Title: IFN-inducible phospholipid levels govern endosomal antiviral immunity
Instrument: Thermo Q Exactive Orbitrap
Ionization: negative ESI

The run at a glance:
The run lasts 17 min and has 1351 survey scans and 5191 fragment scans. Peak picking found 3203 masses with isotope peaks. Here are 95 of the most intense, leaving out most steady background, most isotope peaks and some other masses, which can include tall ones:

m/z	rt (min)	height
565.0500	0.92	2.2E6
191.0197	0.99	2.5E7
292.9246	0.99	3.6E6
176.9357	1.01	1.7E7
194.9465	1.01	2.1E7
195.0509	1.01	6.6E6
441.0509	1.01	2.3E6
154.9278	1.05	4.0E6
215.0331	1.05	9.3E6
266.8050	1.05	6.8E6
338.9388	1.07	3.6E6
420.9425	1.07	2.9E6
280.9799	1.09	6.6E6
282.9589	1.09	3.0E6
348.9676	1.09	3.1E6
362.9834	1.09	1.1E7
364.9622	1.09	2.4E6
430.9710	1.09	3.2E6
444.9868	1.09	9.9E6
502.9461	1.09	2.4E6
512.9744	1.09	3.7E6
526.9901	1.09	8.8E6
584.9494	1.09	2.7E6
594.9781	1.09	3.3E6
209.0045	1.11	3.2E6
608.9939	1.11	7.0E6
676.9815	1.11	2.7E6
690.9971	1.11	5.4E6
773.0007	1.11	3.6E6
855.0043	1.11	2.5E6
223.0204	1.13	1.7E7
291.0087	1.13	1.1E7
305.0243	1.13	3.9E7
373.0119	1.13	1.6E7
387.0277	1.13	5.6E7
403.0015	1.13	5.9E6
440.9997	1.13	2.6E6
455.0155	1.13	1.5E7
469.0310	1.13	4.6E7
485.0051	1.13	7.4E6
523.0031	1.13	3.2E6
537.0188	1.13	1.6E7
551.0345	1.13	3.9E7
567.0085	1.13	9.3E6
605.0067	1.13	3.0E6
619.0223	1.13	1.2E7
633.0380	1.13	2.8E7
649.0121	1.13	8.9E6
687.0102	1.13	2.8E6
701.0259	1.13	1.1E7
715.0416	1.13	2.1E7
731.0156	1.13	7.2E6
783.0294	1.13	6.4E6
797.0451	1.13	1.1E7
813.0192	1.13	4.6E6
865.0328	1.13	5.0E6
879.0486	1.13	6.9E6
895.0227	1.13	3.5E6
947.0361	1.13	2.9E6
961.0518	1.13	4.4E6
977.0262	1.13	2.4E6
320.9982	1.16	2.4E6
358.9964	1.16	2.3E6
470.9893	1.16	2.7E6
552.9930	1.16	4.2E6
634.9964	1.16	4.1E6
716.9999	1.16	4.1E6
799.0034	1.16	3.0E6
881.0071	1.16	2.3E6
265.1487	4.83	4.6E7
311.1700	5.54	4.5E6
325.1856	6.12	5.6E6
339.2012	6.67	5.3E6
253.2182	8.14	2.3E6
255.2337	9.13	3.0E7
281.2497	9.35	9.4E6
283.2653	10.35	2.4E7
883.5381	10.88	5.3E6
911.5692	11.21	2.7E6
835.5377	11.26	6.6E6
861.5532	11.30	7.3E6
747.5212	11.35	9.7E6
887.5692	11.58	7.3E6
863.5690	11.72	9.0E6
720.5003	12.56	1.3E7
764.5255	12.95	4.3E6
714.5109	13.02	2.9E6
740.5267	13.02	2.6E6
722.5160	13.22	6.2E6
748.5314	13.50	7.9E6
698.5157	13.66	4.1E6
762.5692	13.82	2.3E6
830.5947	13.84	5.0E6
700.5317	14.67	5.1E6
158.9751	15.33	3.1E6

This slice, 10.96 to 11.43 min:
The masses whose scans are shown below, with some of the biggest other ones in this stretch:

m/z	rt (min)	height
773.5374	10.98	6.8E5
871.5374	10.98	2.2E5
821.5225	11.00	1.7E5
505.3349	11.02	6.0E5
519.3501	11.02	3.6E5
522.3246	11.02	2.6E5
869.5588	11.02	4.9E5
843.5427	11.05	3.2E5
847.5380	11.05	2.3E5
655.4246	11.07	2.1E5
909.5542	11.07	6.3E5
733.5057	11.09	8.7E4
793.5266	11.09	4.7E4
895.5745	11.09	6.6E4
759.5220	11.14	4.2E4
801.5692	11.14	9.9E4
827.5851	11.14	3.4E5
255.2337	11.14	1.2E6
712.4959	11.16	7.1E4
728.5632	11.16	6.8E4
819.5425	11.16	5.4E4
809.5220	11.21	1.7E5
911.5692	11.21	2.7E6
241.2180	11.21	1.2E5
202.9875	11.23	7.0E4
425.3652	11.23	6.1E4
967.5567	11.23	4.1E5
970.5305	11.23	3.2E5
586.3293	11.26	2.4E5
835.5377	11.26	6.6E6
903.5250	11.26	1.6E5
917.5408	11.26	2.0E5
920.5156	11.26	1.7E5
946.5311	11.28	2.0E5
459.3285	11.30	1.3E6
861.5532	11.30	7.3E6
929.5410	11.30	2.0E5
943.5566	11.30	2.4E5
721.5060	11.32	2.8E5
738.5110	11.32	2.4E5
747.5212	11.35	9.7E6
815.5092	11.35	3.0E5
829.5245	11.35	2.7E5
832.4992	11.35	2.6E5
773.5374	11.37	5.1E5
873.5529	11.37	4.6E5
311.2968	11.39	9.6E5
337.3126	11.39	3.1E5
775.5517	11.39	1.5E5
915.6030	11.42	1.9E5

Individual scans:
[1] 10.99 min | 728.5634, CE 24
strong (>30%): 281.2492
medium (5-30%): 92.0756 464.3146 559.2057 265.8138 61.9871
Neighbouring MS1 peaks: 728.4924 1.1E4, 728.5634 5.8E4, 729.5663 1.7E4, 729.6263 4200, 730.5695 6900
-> C41H79NO7P-; most likely C41H80NO7P as [M-H]-. No structure assigned. (p = 0.95).
Peak assignments: m/z 464.3146 C23H47NO6P- | m/z 281.2492 C18H33O2-

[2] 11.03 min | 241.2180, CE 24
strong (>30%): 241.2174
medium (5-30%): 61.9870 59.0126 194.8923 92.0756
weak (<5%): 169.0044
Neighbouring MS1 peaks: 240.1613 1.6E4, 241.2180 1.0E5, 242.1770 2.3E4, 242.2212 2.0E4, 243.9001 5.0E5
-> Best ion formula, uncertain: C15H29O2-. This scan alone may not settle the call.

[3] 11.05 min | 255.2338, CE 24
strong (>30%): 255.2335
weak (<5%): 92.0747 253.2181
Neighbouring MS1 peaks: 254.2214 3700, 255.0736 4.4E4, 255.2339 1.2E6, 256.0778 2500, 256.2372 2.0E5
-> Best ion formula, uncertain: C16H31O2-. Possibly formed in the source.

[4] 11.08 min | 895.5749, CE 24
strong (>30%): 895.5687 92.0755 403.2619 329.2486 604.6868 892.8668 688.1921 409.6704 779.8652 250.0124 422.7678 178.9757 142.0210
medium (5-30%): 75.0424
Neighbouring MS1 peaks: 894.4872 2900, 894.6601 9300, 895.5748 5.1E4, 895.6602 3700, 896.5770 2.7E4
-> Ion formula C49H84O12P-; adduct and structure open. This scan alone may not settle the call.

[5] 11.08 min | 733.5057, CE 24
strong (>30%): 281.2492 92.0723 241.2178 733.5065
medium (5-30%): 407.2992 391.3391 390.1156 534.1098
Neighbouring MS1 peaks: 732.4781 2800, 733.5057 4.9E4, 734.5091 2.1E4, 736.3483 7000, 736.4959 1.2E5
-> C39H74O10P-; most likely C39H75O10P as [M-H]-. No structure assigned. (p = 0.93).
Peak assignments: m/z 733.5065 C39H74O10P- (precursor) | m/z 281.2492 C18H33O2- | m/z 241.2178 C15H29O2-

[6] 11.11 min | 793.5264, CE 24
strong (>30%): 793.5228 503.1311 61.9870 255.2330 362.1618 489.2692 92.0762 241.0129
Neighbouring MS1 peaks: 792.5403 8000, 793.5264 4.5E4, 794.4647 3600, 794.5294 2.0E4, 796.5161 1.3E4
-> Best ion formula, uncertain: C41H78O12P-. Another ion of the same compound would help confirm this.

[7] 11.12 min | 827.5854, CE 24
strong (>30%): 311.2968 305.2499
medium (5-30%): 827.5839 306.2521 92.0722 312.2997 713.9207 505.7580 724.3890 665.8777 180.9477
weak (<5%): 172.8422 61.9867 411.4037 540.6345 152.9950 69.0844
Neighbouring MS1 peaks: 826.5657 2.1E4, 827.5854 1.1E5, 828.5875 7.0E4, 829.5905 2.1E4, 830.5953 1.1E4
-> The fragments point to phosphatidylglycerol (or its isomer BMP): PG 20:0_20:3, C46H85O10P, [M-H]-. Double-bond positions are not determined.
Peak assignments: m/z 827.5839 C46H84O10P- (precursor) | m/z 311.2968 C20H39O2- | m/z 305.2499 C20H33O2-

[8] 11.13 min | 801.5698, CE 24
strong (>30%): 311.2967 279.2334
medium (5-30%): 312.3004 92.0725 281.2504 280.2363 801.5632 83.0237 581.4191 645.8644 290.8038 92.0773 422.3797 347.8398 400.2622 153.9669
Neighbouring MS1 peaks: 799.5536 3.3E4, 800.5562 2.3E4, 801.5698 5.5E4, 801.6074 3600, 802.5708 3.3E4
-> C44H82O10P-; most likely C44H83O10P as [M-H]-. No structure assigned. (p = 0.92).
Peak assignments: m/z 801.5632 C44H82O10P- (precursor) | m/z 581.4191 C30H62O8P- | m/z 400.2622 C25H36O4-• | m/z 311.2967 C20H39O2- | m/z 279.2334 C18H31O2-

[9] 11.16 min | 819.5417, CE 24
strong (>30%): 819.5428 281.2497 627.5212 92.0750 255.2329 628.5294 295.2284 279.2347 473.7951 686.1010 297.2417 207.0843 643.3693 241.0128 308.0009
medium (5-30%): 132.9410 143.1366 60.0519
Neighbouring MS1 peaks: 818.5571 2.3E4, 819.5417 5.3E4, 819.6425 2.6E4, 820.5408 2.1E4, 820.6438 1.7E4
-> Best ion formula, uncertain: C43H80O12P-. Another ion of the same compound would help confirm this.

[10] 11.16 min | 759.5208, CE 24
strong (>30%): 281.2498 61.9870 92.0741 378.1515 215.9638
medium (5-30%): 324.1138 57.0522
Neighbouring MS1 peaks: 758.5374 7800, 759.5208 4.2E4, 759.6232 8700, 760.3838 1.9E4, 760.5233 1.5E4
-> Best ion formula, uncertain: C41H76O10P-.

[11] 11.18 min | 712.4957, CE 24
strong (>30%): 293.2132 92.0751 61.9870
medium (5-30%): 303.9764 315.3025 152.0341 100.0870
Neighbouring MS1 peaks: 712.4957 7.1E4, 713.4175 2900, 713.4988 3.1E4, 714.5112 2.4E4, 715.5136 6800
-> Best ion formula, uncertain: C39H71NO8P-.

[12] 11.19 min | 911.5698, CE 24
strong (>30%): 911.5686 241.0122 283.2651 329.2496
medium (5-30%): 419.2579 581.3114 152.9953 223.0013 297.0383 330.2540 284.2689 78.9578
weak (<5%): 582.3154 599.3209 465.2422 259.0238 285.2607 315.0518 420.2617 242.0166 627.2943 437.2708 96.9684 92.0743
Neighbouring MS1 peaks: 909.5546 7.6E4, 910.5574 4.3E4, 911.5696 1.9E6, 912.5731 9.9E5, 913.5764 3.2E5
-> Lipid: PI 18:0_22:5 (C49H85O13P, [M-H]-). Double-bond positions are not determined.
Peak assignments: m/z 911.5686 C49H84O13P- (precursor) | m/z 627.2943 C31H48O11P- | m/z 599.3209 C27H52O12P- | m/z 581.3114 C27H50O11P- | m/z 465.2422 C25H38O6P- | m/z 419.2579 C21H40O6P- | m/z 329.2496 C22H33O2- | m/z 315.0518 C16H11O7- | m/z 297.0383 C9H14O9P- | m/z 283.2651 C18H35O2- | m/z 259.0238 C6H12O9P- | m/z 241.0122 C6H10O8P- | m/z 223.0013 C6H8O7P- | m/z 152.9953 C3H6O5P-

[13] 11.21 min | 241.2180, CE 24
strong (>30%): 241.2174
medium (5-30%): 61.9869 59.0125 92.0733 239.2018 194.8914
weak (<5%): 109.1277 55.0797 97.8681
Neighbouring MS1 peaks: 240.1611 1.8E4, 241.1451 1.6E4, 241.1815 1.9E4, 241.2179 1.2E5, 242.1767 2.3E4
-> Best ion formula, uncertain: C15H29O2-. This scan alone may not settle the call.

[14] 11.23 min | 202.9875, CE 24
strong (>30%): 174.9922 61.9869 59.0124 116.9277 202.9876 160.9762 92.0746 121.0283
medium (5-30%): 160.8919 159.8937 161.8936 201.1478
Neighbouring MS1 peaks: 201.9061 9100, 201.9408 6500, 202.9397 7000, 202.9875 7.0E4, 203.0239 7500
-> Reads as inorganic or metal-containing ion. This scan alone may not settle the call. (p = 0.78)

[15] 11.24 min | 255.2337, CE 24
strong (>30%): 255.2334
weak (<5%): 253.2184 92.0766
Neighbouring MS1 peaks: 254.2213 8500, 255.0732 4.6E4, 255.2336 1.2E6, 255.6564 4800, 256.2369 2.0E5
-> C16H31O2-; most likely C16H32O2 as [M-H]-. No structure assigned.

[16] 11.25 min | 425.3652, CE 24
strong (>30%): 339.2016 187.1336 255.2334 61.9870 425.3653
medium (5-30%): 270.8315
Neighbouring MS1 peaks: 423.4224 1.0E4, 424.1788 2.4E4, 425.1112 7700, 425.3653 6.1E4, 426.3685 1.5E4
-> Best ion formula, uncertain: C26H49O4-.

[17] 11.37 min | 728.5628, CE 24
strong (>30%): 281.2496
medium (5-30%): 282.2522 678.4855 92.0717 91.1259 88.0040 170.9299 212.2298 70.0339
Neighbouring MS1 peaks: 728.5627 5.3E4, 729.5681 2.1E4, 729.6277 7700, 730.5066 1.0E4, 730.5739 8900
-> Probably PE O-36:2, C41H80NO7P, as [M-H]-. (p = 0.80).
Peak assignments: m/z 281.2496 C18H33O2- | m/z 92.0717 C3H10NO2- | m/z 88.0040 C2H2NO3-

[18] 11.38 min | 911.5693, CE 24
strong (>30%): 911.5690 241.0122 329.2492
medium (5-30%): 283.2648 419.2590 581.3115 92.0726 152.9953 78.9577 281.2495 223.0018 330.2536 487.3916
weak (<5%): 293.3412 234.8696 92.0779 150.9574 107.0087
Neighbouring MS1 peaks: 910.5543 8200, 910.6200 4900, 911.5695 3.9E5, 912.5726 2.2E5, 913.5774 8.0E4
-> Fragments are those of a phosphatidylinositol. Mass fits PI 18:0_22:5, C49H85O13P, as [M-H]-.
Peak assignments: m/z 911.5690 C49H84O13P- (precursor) | m/z 581.3115 C27H50O11P- | m/z 419.2590 C28H35O3- | m/z 329.2492 C22H33O2- | m/z 283.2648 C18H35O2- | m/z 281.2495 C18H33O2- | m/z 241.0122 C6H10O8P- | m/z 223.0018 C6H8O7P- | m/z 152.9953 C3H6O5P-

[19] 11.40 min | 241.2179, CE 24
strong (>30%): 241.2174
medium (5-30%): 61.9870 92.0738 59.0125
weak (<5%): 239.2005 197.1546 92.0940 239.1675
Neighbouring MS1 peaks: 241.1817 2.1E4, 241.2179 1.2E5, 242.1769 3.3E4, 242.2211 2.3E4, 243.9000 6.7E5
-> Best ion formula, uncertain: C15H29O2-. Possibly formed in the source.

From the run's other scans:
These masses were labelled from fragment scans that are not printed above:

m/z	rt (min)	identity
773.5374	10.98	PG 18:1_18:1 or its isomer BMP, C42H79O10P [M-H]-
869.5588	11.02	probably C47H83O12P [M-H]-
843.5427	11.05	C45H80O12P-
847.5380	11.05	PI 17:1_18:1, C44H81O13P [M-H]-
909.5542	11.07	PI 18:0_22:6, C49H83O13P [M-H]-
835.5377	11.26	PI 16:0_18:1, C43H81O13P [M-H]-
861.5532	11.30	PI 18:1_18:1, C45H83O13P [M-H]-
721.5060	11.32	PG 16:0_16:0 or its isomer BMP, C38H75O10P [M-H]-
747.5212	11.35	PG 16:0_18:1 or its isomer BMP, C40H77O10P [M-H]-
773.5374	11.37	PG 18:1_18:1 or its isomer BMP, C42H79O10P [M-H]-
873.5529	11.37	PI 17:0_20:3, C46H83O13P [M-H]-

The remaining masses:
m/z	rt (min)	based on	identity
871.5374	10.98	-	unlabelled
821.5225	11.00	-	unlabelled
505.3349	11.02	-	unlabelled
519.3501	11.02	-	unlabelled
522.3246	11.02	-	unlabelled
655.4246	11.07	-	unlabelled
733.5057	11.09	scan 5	probably C39H75O10P [M-H]-
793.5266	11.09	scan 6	tentatively C41H78O12P-
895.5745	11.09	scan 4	probably C49H84O12P-
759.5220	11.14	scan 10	tentatively C41H76O10P-
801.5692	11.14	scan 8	probably C44H83O10P [M-H]-
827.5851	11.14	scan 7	PG 20:0_20:3 or its isomer BMP, C46H85O10P [M-H]-
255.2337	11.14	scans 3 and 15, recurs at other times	probably C16H32O2 [M-H]- (perhaps background, or a peak's tail)
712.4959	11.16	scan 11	tentatively C39H71NO8P-
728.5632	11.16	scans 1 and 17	likely PE O-36:2, C41H80NO7P [M-H]-
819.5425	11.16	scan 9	tentatively C43H80O12P-
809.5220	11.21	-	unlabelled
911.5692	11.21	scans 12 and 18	PI 18:0_22:5, C49H85O13P [M-H]-
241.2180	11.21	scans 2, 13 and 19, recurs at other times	tentatively C15H29O2- (perhaps background, or a peak's tail)
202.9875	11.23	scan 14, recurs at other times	probably an inorganic or metal-containing ion (perhaps background, or a peak's tail)
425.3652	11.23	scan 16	tentatively C26H49O4-
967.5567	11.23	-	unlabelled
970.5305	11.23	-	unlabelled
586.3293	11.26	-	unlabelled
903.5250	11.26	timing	probably [M-H+HCOONa]- of the molecule that gives 835.5377 (PI 16:0_18:1)
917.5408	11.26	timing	probably [M-H+CH3COONa]- of the molecule that gives 835.5377 (PI 16:0_18:1)
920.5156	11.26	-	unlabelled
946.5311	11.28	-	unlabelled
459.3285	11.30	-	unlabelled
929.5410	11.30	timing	probably [M-H+HCOONa]- of the molecule that gives 861.5532 (PI 18:1_18:1)
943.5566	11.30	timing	probably [M-H+CH3COONa]- of the molecule that gives 861.5532 (PI 18:1_18:1)
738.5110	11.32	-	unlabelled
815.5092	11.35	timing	probably [M-H+HCOONa]- of the molecule that gives 747.5212 (PG 16:0_18:1 or its isomer BMP)
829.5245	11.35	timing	probably [M-H+CH3COONa]- of the molecule that gives 747.5212 (PG 16:0_18:1 or its isomer BMP)
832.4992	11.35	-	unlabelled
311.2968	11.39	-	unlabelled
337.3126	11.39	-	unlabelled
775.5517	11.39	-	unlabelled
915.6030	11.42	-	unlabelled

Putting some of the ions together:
- At 11.26 min, 3 masses probably come from one molecule, PI 16:0_18:1 (C43H81O13P): 835.5377 [M-H]-, 903.5250 [M-H+HCOONa]- and 917.5408 [M-H+CH3COONa]-.
- At 11.30 min, 3 masses probably come from one molecule, PI 18:1_18:1 (C45H83O13P): 861.5532 [M-H]-, 929.5410 [M-H+HCOONa]- and 943.5566 [M-H+CH3COONa]-.
- At 11.35 min, 3 masses probably come from one molecule, PG 16:0_18:1 or its isomer BMP (C40H77O10P): 747.5212 [M-H]-, 815.5092 [M-H+HCOONa]- and 829.5245 [M-H+CH3COONa]-.